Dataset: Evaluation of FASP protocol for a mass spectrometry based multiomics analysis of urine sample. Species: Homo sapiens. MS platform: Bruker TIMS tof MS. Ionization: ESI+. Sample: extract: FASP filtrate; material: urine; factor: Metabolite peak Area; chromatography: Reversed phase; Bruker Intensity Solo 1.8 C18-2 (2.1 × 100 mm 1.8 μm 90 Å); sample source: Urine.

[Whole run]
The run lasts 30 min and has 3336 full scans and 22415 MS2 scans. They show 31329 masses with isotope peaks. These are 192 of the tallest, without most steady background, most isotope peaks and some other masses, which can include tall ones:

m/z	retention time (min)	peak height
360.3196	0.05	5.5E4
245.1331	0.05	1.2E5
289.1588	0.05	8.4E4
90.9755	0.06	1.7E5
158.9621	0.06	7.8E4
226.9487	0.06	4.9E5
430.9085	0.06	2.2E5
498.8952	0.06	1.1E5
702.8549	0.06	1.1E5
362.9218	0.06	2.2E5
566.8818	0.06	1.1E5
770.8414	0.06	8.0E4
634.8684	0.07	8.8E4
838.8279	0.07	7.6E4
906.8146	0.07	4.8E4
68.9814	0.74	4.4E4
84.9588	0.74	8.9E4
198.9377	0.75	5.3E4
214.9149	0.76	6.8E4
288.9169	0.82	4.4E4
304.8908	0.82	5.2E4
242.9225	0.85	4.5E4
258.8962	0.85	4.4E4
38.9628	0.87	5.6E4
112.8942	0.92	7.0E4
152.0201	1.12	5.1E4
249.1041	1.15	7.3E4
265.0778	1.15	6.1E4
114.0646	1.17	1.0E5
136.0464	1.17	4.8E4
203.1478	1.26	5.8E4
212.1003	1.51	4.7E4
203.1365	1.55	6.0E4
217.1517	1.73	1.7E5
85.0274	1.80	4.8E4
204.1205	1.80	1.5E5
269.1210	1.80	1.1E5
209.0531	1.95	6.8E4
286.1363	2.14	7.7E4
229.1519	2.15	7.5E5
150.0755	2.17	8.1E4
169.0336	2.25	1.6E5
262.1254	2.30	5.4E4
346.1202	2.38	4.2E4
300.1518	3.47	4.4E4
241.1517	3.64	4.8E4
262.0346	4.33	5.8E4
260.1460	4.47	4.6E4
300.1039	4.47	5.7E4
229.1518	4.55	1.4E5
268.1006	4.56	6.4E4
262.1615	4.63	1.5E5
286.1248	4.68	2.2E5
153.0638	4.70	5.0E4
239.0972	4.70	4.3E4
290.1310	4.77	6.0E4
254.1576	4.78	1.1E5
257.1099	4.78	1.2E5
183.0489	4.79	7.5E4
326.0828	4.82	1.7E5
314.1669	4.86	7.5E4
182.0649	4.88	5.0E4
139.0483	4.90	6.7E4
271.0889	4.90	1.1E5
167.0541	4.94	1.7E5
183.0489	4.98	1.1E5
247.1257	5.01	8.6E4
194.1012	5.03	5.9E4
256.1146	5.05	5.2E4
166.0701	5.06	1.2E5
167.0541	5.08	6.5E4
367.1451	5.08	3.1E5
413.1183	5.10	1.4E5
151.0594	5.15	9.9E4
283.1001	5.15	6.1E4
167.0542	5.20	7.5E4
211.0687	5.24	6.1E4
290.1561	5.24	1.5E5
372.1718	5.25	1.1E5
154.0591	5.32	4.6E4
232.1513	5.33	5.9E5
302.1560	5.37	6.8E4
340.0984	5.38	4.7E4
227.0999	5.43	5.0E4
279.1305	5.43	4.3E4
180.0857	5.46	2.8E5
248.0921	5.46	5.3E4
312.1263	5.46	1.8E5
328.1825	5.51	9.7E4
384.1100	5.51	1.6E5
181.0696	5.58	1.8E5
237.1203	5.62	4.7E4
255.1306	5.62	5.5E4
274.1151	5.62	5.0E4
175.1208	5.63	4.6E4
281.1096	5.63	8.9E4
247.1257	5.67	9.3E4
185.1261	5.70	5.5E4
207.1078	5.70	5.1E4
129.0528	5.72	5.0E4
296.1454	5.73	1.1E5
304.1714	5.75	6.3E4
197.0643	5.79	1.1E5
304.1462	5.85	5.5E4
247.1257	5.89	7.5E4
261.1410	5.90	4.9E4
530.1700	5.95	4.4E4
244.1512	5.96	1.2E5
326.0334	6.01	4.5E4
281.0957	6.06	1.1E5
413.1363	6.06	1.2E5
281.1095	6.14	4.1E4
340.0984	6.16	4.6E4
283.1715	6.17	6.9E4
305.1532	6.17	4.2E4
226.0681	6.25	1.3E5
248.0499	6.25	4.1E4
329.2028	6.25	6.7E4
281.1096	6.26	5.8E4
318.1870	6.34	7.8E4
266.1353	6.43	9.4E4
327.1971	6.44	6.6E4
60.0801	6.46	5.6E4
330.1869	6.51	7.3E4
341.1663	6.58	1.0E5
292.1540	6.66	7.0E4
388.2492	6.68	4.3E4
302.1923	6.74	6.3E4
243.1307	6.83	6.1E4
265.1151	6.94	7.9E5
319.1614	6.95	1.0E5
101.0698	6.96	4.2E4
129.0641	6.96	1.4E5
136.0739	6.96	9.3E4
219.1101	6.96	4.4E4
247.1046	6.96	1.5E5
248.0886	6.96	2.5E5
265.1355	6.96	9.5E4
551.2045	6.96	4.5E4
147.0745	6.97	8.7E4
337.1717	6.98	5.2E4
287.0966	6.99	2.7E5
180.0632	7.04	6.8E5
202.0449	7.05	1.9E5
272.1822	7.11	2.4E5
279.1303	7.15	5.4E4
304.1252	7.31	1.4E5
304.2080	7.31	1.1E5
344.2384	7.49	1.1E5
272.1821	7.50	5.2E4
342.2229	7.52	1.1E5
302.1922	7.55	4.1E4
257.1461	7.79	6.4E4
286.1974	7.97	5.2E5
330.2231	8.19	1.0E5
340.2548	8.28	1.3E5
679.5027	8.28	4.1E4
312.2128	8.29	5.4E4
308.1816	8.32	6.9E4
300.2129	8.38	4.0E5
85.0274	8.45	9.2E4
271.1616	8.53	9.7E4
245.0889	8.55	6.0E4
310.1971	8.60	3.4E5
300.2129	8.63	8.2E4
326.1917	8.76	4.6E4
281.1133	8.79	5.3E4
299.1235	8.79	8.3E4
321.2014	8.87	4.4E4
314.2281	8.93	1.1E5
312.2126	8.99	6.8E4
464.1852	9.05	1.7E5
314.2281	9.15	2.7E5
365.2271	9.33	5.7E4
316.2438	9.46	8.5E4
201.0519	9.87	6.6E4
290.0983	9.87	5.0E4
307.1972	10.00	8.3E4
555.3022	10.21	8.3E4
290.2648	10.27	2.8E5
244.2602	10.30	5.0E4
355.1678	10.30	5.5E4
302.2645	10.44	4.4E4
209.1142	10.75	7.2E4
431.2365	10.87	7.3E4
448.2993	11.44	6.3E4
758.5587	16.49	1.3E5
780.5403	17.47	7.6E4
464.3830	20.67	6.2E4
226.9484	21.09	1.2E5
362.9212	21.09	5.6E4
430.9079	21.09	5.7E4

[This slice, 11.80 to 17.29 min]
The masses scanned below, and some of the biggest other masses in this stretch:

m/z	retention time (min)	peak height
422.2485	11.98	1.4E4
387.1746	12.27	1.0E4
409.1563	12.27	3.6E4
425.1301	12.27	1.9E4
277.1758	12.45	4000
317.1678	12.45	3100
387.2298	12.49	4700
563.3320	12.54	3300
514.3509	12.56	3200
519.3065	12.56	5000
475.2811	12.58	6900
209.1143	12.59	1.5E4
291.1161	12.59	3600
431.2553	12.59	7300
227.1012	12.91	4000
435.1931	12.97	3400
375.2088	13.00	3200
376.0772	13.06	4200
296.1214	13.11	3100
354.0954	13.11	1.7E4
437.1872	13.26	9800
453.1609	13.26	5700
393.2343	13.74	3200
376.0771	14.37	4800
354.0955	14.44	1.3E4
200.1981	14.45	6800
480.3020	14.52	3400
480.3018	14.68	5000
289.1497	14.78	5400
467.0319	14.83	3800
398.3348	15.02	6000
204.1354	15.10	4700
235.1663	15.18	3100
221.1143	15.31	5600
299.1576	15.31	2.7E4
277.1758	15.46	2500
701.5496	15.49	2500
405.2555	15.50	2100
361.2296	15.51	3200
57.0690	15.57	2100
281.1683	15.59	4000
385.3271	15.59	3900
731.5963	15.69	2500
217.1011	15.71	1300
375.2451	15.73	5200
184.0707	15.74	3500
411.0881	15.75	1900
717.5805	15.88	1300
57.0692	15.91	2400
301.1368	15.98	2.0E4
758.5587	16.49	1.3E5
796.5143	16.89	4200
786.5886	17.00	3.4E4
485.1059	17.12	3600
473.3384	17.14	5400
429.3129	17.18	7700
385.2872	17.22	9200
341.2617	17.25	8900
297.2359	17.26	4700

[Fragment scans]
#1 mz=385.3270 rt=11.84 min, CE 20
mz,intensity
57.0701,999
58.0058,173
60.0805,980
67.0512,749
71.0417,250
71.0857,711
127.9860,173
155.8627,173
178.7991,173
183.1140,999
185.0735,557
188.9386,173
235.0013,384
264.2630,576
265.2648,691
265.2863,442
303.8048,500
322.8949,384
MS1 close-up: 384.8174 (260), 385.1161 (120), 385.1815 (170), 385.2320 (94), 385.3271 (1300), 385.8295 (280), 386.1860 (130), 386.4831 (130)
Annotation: Low-mass fragments fit 71.0857 C5H11+, 60.0805 C3H10N+, 57.0701 C4H9+. No formula scored well. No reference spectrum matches.

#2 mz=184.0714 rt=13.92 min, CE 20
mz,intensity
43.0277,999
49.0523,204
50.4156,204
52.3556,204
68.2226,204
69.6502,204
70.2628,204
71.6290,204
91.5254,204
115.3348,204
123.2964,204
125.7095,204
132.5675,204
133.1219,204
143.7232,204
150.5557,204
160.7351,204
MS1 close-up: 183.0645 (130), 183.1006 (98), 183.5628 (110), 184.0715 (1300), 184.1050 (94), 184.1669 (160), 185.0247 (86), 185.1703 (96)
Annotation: Best ion formula, uncertain: C5H15NO4P+. A better scan would help confirm this. Much of the strong signal is not assigned to this ion.

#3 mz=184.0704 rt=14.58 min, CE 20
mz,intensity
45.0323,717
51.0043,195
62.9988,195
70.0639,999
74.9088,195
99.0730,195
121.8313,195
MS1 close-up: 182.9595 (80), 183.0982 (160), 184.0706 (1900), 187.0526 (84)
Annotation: Low-mass fragments fit 70.0639 C4H8N+, 45.0323 C2H5O+. Often a marker: 70.0639 (proline immonium); isomers are possible. Formula candidates: C7H10N3O3+, score 0.29. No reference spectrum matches.

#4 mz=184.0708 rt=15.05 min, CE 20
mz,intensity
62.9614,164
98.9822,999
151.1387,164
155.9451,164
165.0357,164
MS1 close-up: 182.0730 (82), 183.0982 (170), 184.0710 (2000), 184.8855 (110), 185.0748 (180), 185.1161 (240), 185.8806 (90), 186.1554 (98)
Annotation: Best ion formula, uncertain: C5H15NO4P+. Possibly formed in the source. (p = 0.76).
Annotated peaks: 98.9822 H4O4P+ loss of C5H11N

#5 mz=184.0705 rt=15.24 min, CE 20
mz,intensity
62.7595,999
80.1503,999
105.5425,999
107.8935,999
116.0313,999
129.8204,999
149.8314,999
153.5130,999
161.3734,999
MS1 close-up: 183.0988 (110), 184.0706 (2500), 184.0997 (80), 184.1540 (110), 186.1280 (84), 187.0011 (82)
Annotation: Composition C5H15NO4P+; not identified further. Possibly formed in the source. Much of the strong signal is not assigned to this ion.

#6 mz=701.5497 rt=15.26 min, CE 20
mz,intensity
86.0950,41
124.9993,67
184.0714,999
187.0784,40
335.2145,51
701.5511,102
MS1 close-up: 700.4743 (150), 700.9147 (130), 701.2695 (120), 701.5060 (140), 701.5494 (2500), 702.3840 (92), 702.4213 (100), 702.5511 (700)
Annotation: [M+H]+ of SM 34:2;O2, C39H77N2O6P. (p = 0.93).
Annotated peaks: 86.0950 C5H12N+ | 184.0714 C5H15NO4P+ | 701.5511 C39H78N2O6P+ (precursor)

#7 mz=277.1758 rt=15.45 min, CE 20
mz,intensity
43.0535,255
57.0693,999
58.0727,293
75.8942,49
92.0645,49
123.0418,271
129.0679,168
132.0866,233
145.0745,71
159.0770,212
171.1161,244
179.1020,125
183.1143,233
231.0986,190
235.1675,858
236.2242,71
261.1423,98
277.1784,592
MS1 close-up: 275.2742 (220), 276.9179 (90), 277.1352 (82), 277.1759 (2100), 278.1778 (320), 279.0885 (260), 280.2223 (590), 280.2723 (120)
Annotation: Best ion formula, uncertain: C17H25O3+. A better scan would help confirm this. (p = 0.70).
Annotated peaks: 43.0535 C3H7+ | 57.0693 C4H9+ | 123.0418 C7H7O2+ | 129.0679 C10H9+ | 171.1161 C13H15+ | 183.1143 C14H15+ | 235.1675 C15H23O2+ loss of C2H2O | 277.1784 C17H25O3+ (precursor)

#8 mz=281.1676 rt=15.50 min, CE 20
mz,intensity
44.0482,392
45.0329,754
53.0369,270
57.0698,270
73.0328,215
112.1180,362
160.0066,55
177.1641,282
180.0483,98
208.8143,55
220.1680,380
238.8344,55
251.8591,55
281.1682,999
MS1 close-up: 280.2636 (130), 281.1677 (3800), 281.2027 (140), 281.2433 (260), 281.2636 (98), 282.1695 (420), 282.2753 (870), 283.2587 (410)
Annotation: Low-mass fragments fit 57.0698 C4H9+, 45.0329 C2H5O+, 44.0482 C2H6N+. No formula scored well. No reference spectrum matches.

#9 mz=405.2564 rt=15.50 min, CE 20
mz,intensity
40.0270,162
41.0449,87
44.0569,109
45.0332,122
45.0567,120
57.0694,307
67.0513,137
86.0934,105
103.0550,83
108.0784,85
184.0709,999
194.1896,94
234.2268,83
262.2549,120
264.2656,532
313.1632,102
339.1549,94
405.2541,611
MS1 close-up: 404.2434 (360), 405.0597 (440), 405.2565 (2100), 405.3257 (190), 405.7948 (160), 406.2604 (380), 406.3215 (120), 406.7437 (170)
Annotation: Low-mass fragments fit 57.0694 C4H9+, 45.0332 C2H5O+. No formula scored well. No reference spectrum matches.

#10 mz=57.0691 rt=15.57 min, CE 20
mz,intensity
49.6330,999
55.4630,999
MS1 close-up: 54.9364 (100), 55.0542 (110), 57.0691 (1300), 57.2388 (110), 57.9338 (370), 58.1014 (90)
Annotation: Best ion formula, uncertain: C4H9+. Possibly formed in the source.

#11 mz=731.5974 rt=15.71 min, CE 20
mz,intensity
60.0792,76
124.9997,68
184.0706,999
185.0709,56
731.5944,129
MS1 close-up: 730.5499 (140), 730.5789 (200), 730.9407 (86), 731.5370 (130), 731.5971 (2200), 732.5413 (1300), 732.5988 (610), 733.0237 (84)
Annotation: Fragments are those of a sphingomyelin. Mass fits SM 36:1;O2, C41H83N2O6P, as [M+H]+. Only the total of carbons and double bonds is known.
Annotated peaks: 60.0792 C3H10N+ | 124.9997 C2H6O4P+ | 184.0706 C5H15NO4P+

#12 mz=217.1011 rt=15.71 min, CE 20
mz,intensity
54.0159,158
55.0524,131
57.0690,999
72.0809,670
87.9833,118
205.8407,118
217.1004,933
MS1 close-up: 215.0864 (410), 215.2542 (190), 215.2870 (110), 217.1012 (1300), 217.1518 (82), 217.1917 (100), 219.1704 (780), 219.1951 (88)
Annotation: Low-mass fragments fit 72.0809 C4H10N+, 57.0690 C4H9+, 55.0524 C4H7+. Formula candidates: C9H17N2O2S+, score 0.08. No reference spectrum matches.

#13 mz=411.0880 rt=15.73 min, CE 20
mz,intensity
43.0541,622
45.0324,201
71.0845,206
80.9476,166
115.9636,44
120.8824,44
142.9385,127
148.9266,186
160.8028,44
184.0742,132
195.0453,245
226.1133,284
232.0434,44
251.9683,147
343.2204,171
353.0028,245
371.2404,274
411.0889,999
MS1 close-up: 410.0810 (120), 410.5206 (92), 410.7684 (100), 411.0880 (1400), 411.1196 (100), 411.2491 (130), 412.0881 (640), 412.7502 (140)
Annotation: Low-mass fragments fit 71.0845 C5H11+, 45.0324 C2H5O+, 43.0541 C3H7+. No formula scored well. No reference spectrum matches.

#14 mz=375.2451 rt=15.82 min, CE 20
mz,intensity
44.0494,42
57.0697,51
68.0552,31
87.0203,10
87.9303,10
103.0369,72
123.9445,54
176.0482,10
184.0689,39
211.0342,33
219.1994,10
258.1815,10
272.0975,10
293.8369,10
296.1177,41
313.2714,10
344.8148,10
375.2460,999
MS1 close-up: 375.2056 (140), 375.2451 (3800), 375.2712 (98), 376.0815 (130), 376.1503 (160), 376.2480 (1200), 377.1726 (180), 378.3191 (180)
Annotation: Low-mass fragments fit 103.0369 C4H7O3+, 57.0697 C4H9+, 44.0494 C2H6N+. No formula scored well. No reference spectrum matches.

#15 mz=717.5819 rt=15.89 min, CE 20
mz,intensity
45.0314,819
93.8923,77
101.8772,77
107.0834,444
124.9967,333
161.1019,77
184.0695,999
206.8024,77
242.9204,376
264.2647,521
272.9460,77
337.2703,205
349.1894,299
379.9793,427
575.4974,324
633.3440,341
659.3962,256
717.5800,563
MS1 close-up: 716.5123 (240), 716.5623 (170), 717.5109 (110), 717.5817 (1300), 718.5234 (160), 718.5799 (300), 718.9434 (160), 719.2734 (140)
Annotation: Best ion formula, uncertain: C40H82N2O6P+.

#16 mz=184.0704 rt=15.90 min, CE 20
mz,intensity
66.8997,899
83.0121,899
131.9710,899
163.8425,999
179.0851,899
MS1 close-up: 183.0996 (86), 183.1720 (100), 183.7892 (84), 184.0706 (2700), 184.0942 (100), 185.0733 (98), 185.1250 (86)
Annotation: Best ion formula, uncertain: C5H15NO4P+. Possibly formed in the source. Much of the strong signal is not assigned to this ion.

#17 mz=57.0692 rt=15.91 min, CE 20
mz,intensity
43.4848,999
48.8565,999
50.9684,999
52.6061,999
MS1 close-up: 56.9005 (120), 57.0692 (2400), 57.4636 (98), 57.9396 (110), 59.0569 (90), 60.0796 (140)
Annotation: Best ion formula, uncertain: C4H9+. Possibly formed in the source. Much of the strong signal is not assigned to this ion.

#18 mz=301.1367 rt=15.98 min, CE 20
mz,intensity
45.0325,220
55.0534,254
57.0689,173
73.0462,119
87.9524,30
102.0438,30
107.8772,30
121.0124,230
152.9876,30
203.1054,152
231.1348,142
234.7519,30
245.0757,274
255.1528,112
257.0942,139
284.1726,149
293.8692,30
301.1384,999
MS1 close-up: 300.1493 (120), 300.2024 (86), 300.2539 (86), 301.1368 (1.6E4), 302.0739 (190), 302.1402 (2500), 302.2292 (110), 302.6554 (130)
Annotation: Tentatively MEHP, CCCCC(CC)COC(=O)c1ccccc1C(=O)O (C16H22O4, [M+Na]+). A better scan would help confirm this. (p = 0.59).
Annotated peaks: 45.0325 C2H5O+ | 55.0534 C4H7+ | 57.0689 C4H9+ | 245.0757 C12H14NaO4+ loss of C4H8 | 301.1384 C16H22NaO4+ (precursor)
Ranked candidates for C16H22O4 [M+Na]+: 0.59 MEHP, CCCCC(CC)COC(=O)c1ccccc1C(=O)O | 0.06 Diisobutyl phthalate, CC(C)COC(=O)c1ccccc1C(=O)OCC(C)C | 0.35 not listed

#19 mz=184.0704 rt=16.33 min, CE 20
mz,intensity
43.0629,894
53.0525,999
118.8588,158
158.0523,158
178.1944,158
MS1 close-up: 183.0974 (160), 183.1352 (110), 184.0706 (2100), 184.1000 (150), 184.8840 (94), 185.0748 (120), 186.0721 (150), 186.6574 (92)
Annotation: Best ion formula, uncertain: C5H15NO4P+. Possibly formed in the source. Much of the strong signal is not assigned to this ion.

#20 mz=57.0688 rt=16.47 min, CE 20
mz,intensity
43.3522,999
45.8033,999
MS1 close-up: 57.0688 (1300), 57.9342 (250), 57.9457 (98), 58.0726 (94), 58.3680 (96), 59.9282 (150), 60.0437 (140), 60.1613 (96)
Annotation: Composition C4H9+; not identified further. Possibly formed in the source. Much of the strong signal is not assigned to this ion.

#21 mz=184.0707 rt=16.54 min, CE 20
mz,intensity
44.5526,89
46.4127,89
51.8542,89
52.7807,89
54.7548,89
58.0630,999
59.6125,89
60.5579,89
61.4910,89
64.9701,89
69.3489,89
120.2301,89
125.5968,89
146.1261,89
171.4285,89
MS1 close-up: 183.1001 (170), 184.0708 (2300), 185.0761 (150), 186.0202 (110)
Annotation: Best ion formula, uncertain: C5H15NO4P+. Possibly formed in the source. (p = 0.87).
Annotated peaks: 58.0630 C3H8N+

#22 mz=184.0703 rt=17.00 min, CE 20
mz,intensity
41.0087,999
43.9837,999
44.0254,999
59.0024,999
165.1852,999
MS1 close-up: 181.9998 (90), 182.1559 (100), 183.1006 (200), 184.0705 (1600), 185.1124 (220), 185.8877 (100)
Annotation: Best ion formula, uncertain: C5H15NO4P+. Possibly formed in the source. Much of the strong signal is not assigned to this ion.

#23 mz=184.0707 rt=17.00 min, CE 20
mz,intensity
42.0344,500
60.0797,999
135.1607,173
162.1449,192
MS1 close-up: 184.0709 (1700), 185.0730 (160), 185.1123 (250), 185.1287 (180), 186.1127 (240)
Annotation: Best ion formula, uncertain: C5H15NO4P+. Possibly formed in the source. (p = 0.82).
Annotated peaks: 42.0344 C2H4N+ | 60.0797 C3H10N+

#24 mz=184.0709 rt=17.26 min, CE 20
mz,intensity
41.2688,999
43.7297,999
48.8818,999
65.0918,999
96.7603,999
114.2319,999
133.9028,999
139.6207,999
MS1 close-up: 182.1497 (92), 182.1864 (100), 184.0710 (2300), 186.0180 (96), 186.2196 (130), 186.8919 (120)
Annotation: Best ion formula, uncertain: C5H15NO4P+. A better scan would help confirm this. Much of the strong signal is not assigned to this ion.

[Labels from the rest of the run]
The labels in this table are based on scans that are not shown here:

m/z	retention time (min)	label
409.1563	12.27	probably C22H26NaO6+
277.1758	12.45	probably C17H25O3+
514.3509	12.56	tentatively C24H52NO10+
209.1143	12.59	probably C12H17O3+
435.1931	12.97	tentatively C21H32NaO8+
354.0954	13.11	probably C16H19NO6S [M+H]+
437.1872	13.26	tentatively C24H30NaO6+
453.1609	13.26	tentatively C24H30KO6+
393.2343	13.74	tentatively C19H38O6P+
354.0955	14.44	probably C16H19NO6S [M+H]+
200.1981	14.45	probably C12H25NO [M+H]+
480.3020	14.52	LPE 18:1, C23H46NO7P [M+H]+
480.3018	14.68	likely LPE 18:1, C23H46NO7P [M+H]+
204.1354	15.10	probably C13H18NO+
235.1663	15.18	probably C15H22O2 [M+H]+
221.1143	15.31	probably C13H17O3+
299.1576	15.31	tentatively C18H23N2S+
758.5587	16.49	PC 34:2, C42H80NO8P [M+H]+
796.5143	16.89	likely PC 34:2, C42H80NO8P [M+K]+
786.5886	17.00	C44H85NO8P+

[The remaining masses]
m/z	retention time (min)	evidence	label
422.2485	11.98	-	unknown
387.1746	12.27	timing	probably [M+H]+ of the molecule that gives 409.1563 (C22H26O6)
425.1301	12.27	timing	probably [M+K]+ of the molecule that gives 409.1563 (C22H26O6)
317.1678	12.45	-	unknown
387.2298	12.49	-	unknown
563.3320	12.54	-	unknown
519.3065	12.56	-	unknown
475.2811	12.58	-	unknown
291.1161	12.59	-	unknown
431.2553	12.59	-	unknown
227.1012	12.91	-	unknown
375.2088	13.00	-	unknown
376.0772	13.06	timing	probably [M+Na]+ of the molecule that gives 354.0954 (C16H19NO6S)
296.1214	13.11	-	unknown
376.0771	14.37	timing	probably [M+Na]+ of the molecule that gives 354.0955 (C16H19NO6S)
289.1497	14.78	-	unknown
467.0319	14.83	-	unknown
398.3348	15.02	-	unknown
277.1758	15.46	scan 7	tentatively C17H25O3+
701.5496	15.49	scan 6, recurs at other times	SM 34:2;O2, C39H77N2O6P [M+H]+ (perhaps background, or a peak's tail)
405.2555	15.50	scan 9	unknown
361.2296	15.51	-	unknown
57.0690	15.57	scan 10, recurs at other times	tentatively C4H9+ (perhaps background, or a peak's tail)
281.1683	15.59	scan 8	unknown
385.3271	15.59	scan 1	unknown
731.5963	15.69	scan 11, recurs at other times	SM 36:1;O2, C41H83N2O6P [M+H]+ (perhaps background, or a peak's tail)
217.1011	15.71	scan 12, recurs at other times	unknown (perhaps background, or a peak's tail)
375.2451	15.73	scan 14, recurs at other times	unknown (perhaps background, or a peak's tail)
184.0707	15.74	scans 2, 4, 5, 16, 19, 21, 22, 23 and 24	tentatively C5H15NO4P+ (the spectrum may be mixed)
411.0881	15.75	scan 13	unknown
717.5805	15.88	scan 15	tentatively C40H82N2O6P+
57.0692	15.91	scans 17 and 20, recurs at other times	tentatively C4H9+ (the spectrum may be mixed) (perhaps background, or a peak's tail)
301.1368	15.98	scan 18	tentatively MEHP, C16H22O4 [M+Na]+, usually a lab contaminant
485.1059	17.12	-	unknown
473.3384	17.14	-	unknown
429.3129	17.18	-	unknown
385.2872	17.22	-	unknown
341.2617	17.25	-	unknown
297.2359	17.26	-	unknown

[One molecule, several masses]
- At 12.27 min, 3 masses probably come from one molecule, C22H26O6: 409.1563 [M+Na]+, 387.1746 [M+H]+ and 425.1301 [M+K]+.
- At 13.11 min, 2 masses probably come from one molecule, C16H19NO6S: 354.0954 [M+H]+ and 376.0772 [M+Na]+.
- At 14.44 min, 2 masses probably come from one molecule, C16H19NO6S: 354.0955 [M+H]+ and 376.0771 [M+Na]+.